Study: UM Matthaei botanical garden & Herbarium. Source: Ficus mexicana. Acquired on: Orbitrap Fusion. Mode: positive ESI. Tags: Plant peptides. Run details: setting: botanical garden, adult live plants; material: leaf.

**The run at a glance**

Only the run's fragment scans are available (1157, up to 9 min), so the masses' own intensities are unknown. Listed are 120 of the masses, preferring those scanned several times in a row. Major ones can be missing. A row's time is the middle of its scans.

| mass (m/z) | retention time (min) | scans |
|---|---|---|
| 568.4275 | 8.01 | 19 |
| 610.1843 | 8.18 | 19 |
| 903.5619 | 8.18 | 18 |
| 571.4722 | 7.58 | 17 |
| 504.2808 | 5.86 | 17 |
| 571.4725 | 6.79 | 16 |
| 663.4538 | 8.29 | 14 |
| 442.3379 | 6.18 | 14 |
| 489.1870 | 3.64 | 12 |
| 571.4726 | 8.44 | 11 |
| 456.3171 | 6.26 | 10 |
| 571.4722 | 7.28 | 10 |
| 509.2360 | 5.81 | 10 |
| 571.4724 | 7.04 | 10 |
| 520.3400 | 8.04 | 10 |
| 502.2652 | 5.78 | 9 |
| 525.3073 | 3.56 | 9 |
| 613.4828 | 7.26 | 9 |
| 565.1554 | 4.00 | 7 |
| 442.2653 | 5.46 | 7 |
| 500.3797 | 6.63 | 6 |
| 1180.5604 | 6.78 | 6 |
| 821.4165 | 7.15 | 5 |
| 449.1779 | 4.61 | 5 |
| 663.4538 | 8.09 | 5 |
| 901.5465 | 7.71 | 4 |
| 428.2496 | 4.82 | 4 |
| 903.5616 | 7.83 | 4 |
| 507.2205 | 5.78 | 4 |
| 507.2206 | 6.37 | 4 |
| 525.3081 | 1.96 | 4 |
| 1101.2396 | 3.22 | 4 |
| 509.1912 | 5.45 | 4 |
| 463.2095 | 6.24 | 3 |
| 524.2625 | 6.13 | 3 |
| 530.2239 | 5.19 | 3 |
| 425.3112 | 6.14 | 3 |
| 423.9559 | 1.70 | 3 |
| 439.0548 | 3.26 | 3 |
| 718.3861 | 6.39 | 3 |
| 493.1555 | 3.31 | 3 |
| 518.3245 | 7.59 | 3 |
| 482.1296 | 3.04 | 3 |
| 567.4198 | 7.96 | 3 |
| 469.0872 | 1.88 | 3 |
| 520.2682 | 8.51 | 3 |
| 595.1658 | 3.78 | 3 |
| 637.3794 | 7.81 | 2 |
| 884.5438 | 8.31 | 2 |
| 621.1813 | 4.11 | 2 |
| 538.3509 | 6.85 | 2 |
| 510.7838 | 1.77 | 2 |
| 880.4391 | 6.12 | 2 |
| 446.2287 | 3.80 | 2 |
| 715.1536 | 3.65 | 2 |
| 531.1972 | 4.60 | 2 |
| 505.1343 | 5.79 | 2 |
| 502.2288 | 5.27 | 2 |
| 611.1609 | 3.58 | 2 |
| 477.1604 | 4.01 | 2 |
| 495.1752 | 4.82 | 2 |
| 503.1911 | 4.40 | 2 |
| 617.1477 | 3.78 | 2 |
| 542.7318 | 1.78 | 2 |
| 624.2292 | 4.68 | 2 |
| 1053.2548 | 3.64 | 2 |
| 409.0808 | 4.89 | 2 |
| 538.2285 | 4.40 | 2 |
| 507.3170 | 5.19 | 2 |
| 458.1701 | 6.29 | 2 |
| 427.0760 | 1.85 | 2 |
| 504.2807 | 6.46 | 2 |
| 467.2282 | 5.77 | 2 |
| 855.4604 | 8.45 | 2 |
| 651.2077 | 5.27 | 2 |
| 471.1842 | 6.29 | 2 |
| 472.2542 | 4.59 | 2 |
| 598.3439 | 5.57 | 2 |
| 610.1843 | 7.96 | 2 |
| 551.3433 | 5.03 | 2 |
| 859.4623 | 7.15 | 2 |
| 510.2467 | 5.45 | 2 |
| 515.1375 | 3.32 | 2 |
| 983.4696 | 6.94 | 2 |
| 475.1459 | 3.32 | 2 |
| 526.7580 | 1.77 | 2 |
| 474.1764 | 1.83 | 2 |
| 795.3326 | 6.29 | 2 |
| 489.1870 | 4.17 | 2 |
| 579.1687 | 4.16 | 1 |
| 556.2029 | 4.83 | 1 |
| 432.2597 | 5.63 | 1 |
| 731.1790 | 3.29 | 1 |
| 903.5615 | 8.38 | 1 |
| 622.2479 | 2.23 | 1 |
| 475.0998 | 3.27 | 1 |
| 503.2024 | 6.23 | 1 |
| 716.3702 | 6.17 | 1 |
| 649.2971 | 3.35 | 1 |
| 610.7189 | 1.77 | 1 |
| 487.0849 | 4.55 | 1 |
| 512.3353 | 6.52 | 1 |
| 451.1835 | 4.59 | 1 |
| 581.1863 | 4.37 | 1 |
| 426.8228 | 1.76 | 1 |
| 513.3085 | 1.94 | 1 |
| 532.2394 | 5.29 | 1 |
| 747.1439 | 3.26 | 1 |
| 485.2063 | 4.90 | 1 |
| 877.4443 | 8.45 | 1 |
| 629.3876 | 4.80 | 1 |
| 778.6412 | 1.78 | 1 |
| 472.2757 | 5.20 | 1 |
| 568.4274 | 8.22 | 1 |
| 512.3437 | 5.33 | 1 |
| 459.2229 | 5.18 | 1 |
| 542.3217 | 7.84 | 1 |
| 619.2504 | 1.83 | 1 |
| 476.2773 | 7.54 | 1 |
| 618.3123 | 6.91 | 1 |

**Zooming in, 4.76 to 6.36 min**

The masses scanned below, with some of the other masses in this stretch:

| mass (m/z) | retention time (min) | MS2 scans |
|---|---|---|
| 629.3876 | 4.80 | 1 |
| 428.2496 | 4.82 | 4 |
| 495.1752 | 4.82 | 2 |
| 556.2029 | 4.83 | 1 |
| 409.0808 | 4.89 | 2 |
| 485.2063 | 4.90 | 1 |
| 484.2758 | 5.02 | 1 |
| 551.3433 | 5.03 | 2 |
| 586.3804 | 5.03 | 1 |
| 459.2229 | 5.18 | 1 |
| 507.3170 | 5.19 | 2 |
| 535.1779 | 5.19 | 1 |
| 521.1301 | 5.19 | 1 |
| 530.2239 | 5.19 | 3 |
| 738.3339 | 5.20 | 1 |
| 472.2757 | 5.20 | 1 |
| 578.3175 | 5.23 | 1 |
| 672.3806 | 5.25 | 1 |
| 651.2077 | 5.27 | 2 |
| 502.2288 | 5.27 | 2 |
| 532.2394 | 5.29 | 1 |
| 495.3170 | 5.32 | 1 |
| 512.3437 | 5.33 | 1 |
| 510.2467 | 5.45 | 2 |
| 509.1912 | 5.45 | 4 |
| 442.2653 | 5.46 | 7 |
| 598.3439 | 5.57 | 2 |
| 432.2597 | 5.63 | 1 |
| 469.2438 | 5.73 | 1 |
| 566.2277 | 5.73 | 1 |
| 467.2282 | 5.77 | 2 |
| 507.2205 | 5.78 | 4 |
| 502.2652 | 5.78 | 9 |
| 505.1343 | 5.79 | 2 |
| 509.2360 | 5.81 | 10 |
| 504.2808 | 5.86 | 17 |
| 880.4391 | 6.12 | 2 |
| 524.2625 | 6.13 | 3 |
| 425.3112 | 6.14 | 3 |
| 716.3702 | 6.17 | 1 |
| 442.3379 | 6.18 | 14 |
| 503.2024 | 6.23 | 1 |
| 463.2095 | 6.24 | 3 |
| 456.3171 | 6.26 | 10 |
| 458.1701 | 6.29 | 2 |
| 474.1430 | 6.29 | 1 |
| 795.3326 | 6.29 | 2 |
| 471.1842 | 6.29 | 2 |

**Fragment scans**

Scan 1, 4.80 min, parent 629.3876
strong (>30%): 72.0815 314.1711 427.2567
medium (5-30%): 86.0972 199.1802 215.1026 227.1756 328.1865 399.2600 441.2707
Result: Fragment formulas: 314.1711 C14H24N3O5+, 72.0815 C4H10N+. Likely formula C29H52N6O9 ([M+H]+, ion C29H53N6O9+).
Structure candidates for C29H52N6O9 [M+H]+, most likely first:
- 0.11 CC(C)CC(N)C(=O)NC(CC(=O)O)C(=O)NC(C(=O)NC(C(=O)NC(C)C(=O)NC(CC(C)C)C(=O)O)C(C)C)C(C)C (in silico)
- 0.89 something else

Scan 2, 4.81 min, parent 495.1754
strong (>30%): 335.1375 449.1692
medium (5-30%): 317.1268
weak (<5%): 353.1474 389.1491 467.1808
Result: Precursor loses CH2O2 to 449.1692. Candidate ion formulas, none certain: C26H27N2O8+ 0.66; C22H33NaO9P+ 0.25. If right, neutral C26H26N2O8, [M+H]+.

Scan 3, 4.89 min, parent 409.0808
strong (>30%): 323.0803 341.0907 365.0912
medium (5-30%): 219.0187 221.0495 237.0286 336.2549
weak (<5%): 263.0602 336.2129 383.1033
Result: Precursor loses CO2 to 365.0912, C3H2O3 to 323.0803. Candidate ion formulas, none certain: C15H23O9P2+ 0.43; C16H17N4O7S+ 0.28; C20H19NaO6P+ 0.18.

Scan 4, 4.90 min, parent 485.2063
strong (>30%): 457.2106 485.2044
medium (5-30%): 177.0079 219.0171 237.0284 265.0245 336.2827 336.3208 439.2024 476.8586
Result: Precursor loses CO to 457.2106, CH2O2 to 439.2024. Candidate ion formulas, none certain: C21H33N4O7S+ 0.11.

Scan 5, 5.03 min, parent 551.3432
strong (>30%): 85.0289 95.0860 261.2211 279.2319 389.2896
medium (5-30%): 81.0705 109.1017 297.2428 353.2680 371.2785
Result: Precursor loses C6H10O5 to 389.2896, C6H12O6 to 371.2785. Candidate ion formulas, none certain: C27H51O11+ 0.78. If right, neutral C27H50O11, [M+H]+. If C27H51O11+: assigned product ions: 389.2896 C21H41O6+, 297.2428 C18H33O3+, 279.2319 C18H31O2+, 261.2211 C18H29O+, 95.0860 C7H11+, 85.0289 C4H5O2+.

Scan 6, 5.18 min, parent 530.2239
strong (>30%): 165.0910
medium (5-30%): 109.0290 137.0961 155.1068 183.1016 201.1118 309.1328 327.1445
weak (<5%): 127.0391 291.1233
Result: Peaks explained: 309.1328 C16H21O6+, 183.1016 C10H15O3+, 165.0910 C10H13O2+, 137.0961 C9H13O+. Ion formula probably C24H36NO12+.

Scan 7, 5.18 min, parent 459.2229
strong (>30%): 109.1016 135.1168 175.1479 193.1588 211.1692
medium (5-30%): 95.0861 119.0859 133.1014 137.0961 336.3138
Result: Precursor loses C12H20O10 to 135.1168. Assigned ions: 211.1692 C13H23O2+, 193.1588 C13H21O+, 175.1479 C13H19+, 135.1168 C10H15+, 119.0859 C9H11+, 109.1016 C8H13+. Tentatively CC1=CC(=O)CC(C)(C)C1CCC(C)OC1OC(COC(=O)CC(=O)O)C(O)C(O)C1O or a related isomer (C22H34O10, [M+H]+). Likely class: Fatty Acyls.

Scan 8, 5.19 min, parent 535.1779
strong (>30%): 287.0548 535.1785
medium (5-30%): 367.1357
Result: Fragment formulas: 367.1357 C16H24NaO8+, 287.0548 C15H11O6+. Ion formula probably C24H32NaO12+.

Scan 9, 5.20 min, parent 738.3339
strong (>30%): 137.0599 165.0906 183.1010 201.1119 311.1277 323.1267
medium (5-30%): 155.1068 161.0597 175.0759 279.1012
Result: Candidate ion formulas, none certain: C36H52NO15+ 0.55. If right, neutral C36H48O15, [M+NH4]+. If C36H52NO15+: fragments: 323.1267 C20H19O4+, 311.1277 C19H19O4+, 201.1119 C10H17O4+, 183.1010 C10H15O3+, 165.0906 C10H13O2+, 137.0599 C8H9O2+.

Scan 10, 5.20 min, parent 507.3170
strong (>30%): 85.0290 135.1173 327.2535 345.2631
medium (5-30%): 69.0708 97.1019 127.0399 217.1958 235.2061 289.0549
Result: Precursor loses C6H10O5 to 345.2631, C6H12O6 to 327.2535. Ion formula probably C25H47O10+.

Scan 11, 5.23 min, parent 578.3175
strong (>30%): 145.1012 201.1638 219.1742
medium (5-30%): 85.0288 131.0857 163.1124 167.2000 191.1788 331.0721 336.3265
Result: Assigned ions: 219.1742 C15H23O+, 201.1638 C15H21+. Ion formula probably C27H48NO12+.

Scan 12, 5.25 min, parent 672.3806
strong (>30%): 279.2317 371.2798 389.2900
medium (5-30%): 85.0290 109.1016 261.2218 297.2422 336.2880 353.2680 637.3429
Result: Precursor loses H2O + NH3 to 637.3429. Candidate ion formulas, none certain: C30H58NO15+ 0.71. If right, neutral C30H54O15, [M+NH4]+. If C30H58NO15+: assigned ions: 389.2900 C21H41O6+, 371.2798 C21H39O5+, 297.2422 C18H33O3+, 279.2317 C18H31O2+.

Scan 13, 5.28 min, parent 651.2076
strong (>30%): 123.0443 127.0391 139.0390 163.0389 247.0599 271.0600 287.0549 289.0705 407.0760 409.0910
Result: Likely formula C34H34O13 ([M+H]+, ion C34H35O13+). This scan alone may not settle the call.

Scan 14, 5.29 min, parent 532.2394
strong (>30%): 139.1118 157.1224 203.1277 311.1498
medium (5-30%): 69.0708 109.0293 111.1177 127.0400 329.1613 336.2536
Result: Precursor loses C8H13NO5 to 329.1613. Likely formula C24H34O12 ([M+NH4]+, ion C24H38NO12+). This scan alone may not settle the call.

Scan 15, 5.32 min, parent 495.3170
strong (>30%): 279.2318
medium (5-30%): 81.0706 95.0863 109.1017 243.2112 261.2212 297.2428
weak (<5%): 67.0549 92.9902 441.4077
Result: By mass alone: 109.1017 C8H13+, 95.0863 C7H11+, 81.0706 C6H9+. Candidate ion formulas, none certain: C25H43N4O6+ 0.14.

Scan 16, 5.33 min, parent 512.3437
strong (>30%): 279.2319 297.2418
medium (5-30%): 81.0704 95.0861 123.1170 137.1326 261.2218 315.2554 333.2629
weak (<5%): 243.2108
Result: By mass alone: 137.1326 C10H17+, 123.1170 C9H15+, 95.0861 C7H11+, 81.0704 C6H9+.

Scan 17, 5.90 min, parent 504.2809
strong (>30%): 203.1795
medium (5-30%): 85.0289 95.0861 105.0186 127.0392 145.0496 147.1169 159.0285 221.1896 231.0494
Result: Peaks explained: 221.1896 C15H25O+, 203.1795 C15H23+, 147.1169 C11H15+, 145.0496 C6H9O4+, 127.0392 C6H7O3+, 85.0289 C4H5O2+. Likely formula C24H38O10 ([M+NH4]+, ion C24H42NO10+).

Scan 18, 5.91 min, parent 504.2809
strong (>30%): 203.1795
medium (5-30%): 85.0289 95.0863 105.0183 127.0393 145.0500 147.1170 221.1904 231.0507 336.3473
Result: Fragment formulas: 221.1904 C15H25O+, 203.1795 C15H23+, 147.1170 C11H15+, 145.0500 C6H9O4+, 127.0393 C6H7O3+, 85.0289 C4H5O2+. Likely formula C24H38O10 ([M+NH4]+, ion C24H42NO10+).

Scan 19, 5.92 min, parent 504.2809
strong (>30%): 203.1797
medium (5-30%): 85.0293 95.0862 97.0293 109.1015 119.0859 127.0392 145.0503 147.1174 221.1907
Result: Peaks explained: 221.1907 C15H25O+, 203.1797 C15H23+, 147.1174 C11H15+. Likely formula C24H38O10 ([M+NH4]+, ion C24H42NO10+). Likely class: Prenol lipids.

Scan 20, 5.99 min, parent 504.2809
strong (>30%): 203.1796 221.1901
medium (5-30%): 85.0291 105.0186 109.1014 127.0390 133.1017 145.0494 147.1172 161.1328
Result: Fragments: 221.1901 C15H25O+, 203.1796 C15H23+. Likely formula C24H38O10 ([M+NH4]+, ion C24H42NO10+). Likely class: Prenol lipids.

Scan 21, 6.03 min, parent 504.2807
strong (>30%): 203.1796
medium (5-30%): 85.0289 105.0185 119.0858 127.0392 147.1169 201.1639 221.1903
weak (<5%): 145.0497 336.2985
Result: Fragment formulas: 203.1796 C15H23+, 147.1169 C11H15+. Likely formula C24H38O10 ([M+NH4]+, ion C24H42NO10+).

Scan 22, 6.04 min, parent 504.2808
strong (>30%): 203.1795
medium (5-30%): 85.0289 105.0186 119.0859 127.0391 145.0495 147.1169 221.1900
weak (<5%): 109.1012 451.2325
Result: Assigned product ions: 221.1900 C15H25O+, 203.1795 C15H23+, 147.1169 C11H15+, 127.0391 C6H7O3+. Likely formula C24H38O10 ([M+NH4]+, ion C24H42NO10+).

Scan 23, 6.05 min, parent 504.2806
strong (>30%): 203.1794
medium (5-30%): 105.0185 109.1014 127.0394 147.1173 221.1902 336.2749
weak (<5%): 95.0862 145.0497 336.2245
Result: Fragments: 221.1902 C15H25O+, 203.1794 C15H23+, 147.1173 C11H15+. Likely formula C24H38O10 ([M+NH4]+, ion C24H42NO10+).

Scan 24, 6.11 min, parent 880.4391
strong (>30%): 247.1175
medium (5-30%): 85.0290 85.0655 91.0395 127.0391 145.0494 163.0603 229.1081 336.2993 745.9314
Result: By mass alone: 127.0391 C6H7O3+, 91.0395 C3H7O3+, 85.0655 C5H9O+, 85.0290 C4H5O2+.

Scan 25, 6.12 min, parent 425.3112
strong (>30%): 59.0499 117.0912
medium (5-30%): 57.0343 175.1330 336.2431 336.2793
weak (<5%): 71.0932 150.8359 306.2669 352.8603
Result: Fragments: 117.0912 C6H13O2+, 59.0499 C3H7O+, 57.0343 C3H5O+. C21H44O8, seen as [M+H]+; assigned to PPG (7), CC(O)COC(C)COC(C)COC(C)COC(C)COC(C)COC(C)CO.
Structure candidates for C21H44O8 [M+H]+, most likely first:
- 0.95 PPG (7), CC(O)COC(C)COC(C)COC(C)COC(C)COC(C)COC(C)CO
- 0.05 something else

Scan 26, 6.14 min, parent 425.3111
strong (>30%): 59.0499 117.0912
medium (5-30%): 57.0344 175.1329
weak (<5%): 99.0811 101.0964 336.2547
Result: Assigned product ions: 175.1329 C9H19O3+, 117.0912 C6H13O2+, 99.0811 C6H11O+, 59.0499 C3H7O+, 57.0344 C3H5O+. [M+H]+ of PPG (7) (C21H44O8); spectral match. CC(O)COC(C)COC(C)COC(C)COC(C)COC(C)COC(C)CO Isomers are not excluded.

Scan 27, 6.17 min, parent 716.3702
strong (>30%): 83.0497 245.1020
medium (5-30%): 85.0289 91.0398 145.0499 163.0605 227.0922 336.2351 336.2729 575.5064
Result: By mass alone: 91.0398 C3H7O3+, 85.0289 C4H5O2+, 83.0497 C5H7O+.

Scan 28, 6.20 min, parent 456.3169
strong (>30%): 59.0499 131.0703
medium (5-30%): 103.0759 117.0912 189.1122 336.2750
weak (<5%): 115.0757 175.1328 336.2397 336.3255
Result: Peaks explained: 131.0703 C6H11O3+, 59.0499 C3H7O+. Likely formula C21H42O9 ([M+NH4]+, ion C21H46NO9+). Likely class: Organooxygen compounds.
Structure candidates for C21H42O9 [M+NH4]+, most likely first:
- 0.15 CC(O)COC(C)COC(C)COC(C)COC(C)COC(C)COC(C)C(=O)O (in silico)
- 0.05 CC(O)COC(C)COC(C)COC(C)COC(C)COC(C)COCCC(=O)O
- 0.80 something else

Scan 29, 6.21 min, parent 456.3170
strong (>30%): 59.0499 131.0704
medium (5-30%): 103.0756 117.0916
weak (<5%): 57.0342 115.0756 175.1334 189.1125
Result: Assigned ions: 189.1125 C9H17O4+, 131.0704 C6H11O3+, 117.0916 C6H13O2+, 103.0756 C5H11O2+, 59.0499 C3H7O+. Likely formula C21H42O9 ([M+NH4]+, ion C21H46NO9+).
Structure candidates for C21H42O9 [M+NH4]+, most likely first:
- 0.15 CC(O)COC(C)COC(C)COC(C)COC(C)COC(C)COC(C)C(=O)O (in silico)
- 0.05 CC(O)COC(C)COC(C)COC(C)COC(C)COC(C)COCCC(=O)O
- 0.80 something else

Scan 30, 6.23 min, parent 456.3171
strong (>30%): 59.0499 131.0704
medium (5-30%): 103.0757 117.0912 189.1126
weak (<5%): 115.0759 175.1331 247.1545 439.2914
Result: Fragment formulas: 131.0704 C6H11O3+, 59.0499 C3H7O+. Likely formula C21H42O9 ([M+NH4]+, ion C21H46NO9+).
Structure candidates for C21H42O9 [M+NH4]+, most likely first:
- 0.15 CC(O)COC(C)COC(C)COC(C)COC(C)COC(C)COC(C)C(=O)O (in silico)
- 0.05 CC(O)COC(C)COC(C)COC(C)COC(C)COC(C)COCCC(=O)O
- 0.80 something else

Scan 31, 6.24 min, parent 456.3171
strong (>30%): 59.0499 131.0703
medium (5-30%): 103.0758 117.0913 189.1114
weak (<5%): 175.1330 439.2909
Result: Likely formula C21H42O9 ([M+NH4]+, ion C21H46NO9+). Likely class: Organooxygen compounds.
Structure candidates for C21H42O9 [M+NH4]+, most likely first:
- 0.15 CC(O)COC(C)COC(C)COC(C)COC(C)COC(C)COC(C)C(=O)O (in silico)
- 0.05 CC(O)COC(C)COC(C)COC(C)COC(C)COC(C)COCCC(=O)O
- 0.80 something else

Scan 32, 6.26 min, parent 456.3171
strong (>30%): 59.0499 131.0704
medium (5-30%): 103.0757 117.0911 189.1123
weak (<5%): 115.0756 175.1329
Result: Assigned product ions: 131.0704 C6H11O3+, 117.0911 C6H13O2+, 103.0757 C5H11O2+, 59.0499 C3H7O+. Likely formula C21H42O9 ([M+NH4]+, ion C21H46NO9+). Likely class: Organooxygen compounds.
Structure candidates for C21H42O9 [M+NH4]+, most likely first:
- 0.15 CC(O)COC(C)COC(C)COC(C)COC(C)COC(C)COC(C)C(=O)O (in silico)
- 0.05 CC(O)COC(C)COC(C)COC(C)COC(C)COC(C)COCCC(=O)O
- 0.80 something else

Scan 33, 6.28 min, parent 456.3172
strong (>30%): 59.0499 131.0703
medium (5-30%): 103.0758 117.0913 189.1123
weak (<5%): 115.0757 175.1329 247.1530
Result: Assigned ions: 189.1123 C9H17O4+, 131.0703 C6H11O3+, 117.0913 C6H13O2+, 103.0758 C5H11O2+, 59.0499 C3H7O+. Likely formula C21H42O9 ([M+NH4]+, ion C21H46NO9+).
Structure candidates for C21H42O9 [M+NH4]+, most likely first:
- 0.15 CC(O)COC(C)COC(C)COC(C)COC(C)COC(C)COC(C)C(=O)O (in silico)
- 0.05 CC(O)COC(C)COC(C)COC(C)COC(C)COC(C)COCCC(=O)O
- 0.80 something else

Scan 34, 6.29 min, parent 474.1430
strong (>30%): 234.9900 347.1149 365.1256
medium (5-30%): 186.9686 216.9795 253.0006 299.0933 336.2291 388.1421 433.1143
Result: Candidate ion formulas, none certain: C20H28NO10S+ 0.37.

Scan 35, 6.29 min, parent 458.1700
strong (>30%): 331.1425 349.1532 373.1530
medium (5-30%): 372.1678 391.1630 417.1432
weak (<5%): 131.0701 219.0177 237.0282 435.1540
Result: Ion formula probably C26H24N3O5+. May be an in-source fragment.

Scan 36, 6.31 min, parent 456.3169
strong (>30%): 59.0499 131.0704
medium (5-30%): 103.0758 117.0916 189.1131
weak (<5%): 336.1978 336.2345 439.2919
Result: Fragments: 131.0704 C6H11O3+, 103.0758 C5H11O2+, 59.0499 C3H7O+. Likely formula C21H42O9 ([M+NH4]+, ion C21H46NO9+).
Structure candidates for C21H42O9 [M+NH4]+, most likely first:
- 0.15 CC(O)COC(C)COC(C)COC(C)COC(C)COC(C)COC(C)C(=O)O (in silico)
- 0.05 CC(O)COC(C)COC(C)COC(C)COC(C)COC(C)COCCC(=O)O
- 0.80 something else

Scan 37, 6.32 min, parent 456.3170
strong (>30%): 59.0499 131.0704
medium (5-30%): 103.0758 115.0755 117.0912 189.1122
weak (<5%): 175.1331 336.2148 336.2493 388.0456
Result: Fragment formulas: 189.1122 C9H17O4+, 131.0704 C6H11O3+, 117.0912 C6H13O2+, 115.0755 C6H11O2+, 103.0758 C5H11O2+, 59.0499 C3H7O+. Likely formula C21H42O9 ([M+NH4]+, ion C21H46NO9+). Likely class: Organooxygen compounds.
Structure candidates for C21H42O9 [M+NH4]+, most likely first:
- 0.15 CC(O)COC(C)COC(C)COC(C)COC(C)COC(C)COC(C)C(=O)O (in silico)
- 0.05 CC(O)COC(C)COC(C)COC(C)COC(C)COC(C)COCCC(=O)O
- 0.80 something else

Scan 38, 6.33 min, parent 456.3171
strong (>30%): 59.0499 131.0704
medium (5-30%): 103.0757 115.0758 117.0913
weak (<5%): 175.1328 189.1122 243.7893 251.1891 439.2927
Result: Assigned ions: 131.0704 C6H11O3+, 117.0913 C6H13O2+, 103.0757 C5H11O2+, 59.0499 C3H7O+. Likely formula C21H42O9 ([M+NH4]+, ion C21H46NO9+).
Structure candidates for C21H42O9 [M+NH4]+, most likely first:
- 0.15 CC(O)COC(C)COC(C)COC(C)COC(C)COC(C)COC(C)C(=O)O (in silico)
- 0.05 CC(O)COC(C)COC(C)COC(C)COC(C)COC(C)COCCC(=O)O
- 0.80 something else

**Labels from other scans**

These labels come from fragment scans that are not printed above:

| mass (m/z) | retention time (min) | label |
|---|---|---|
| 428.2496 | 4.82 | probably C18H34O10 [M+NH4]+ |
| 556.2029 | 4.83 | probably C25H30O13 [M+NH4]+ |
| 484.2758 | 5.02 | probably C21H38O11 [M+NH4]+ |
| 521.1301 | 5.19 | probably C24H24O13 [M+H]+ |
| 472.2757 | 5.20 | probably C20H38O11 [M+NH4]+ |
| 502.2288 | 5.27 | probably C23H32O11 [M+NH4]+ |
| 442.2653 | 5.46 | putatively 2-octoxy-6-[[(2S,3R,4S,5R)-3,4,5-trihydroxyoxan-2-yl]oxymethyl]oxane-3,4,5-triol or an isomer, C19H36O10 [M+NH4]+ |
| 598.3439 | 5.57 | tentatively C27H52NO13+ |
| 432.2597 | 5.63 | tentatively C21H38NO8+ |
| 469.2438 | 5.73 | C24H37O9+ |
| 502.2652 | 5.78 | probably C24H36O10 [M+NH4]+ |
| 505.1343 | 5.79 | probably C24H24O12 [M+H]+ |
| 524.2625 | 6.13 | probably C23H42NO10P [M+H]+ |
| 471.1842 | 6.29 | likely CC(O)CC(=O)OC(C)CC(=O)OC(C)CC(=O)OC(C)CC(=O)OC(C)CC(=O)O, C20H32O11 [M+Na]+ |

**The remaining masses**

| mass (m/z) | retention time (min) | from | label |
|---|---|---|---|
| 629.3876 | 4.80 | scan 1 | probably C29H52N6O9 [M+H]+ |
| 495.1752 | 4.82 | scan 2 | unassigned |
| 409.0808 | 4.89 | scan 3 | unassigned |
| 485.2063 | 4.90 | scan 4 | unassigned |
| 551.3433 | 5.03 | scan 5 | unassigned |
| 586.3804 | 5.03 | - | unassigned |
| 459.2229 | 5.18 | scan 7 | tentatively CC1=CC(=O)CC(C)(C)C1CCC(C)OC1OC(COC(=O)CC(=O)O)C(O)C(O)C1O or an isomer, C22H34O10 [M+H]+ |
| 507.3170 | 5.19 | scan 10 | tentatively C25H47O10+ |
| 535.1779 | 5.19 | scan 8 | tentatively C24H32NaO12+ |
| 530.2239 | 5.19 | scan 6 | tentatively C24H36NO12+ |
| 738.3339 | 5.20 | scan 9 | unassigned |
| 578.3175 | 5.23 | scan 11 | tentatively C27H48NO12+ |
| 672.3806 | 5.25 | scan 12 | unassigned |
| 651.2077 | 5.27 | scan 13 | probably C34H34O13 [M+H]+ |
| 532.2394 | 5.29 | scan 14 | probably C24H34O12 [M+NH4]+ |
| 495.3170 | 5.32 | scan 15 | unassigned |
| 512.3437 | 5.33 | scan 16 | unassigned |
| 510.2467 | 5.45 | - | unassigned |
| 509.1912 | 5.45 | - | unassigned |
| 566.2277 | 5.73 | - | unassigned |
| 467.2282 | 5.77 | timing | probably [M+H-H2O]+ of the molecule that gives 502.2652 (C24H36O10) |
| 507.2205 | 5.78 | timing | probably [M+Na]+ of the molecule that gives 502.2652 (C24H36O10) |
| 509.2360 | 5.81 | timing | probably [M+Na]+ of the molecule that gives 504.2808 (C24H38O10) |
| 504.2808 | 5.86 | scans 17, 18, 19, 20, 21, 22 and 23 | probably C24H38O10 [M+NH4]+ |
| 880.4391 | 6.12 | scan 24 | unassigned |
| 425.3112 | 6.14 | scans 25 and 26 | PPG (7), C21H44O8 [M+H]+, usually a lab contaminant |
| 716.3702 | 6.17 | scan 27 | unassigned |
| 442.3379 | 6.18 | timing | probably [M+NH4]+ of the molecule that gives 425.3112 (PPG (7)), usually a lab contaminant |
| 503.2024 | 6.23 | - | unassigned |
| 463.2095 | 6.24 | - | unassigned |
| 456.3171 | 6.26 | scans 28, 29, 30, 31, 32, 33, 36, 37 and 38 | probably C21H42O9 [M+NH4]+ |
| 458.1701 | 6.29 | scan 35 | tentatively C26H24N3O5+ |
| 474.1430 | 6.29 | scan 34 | unassigned |
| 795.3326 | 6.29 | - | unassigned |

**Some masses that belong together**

- At 5.78 min, 3 masses probably come from one molecule, C24H36O10: 502.2652 [M+NH4]+, 507.2205 [M+Na]+ and 467.2282 [M+H-H2O]+.
- At 5.86 min, 2 masses probably come from one molecule, C24H38O10: 504.2808 [M+NH4]+ and 509.2360 [M+Na]+.
- At 6.14 min, 2 masses probably come from one molecule, PPG (7) (C21H44O8), usually a lab contaminant: 425.3112 [M+H]+ and 442.3379 [M+NH4]+.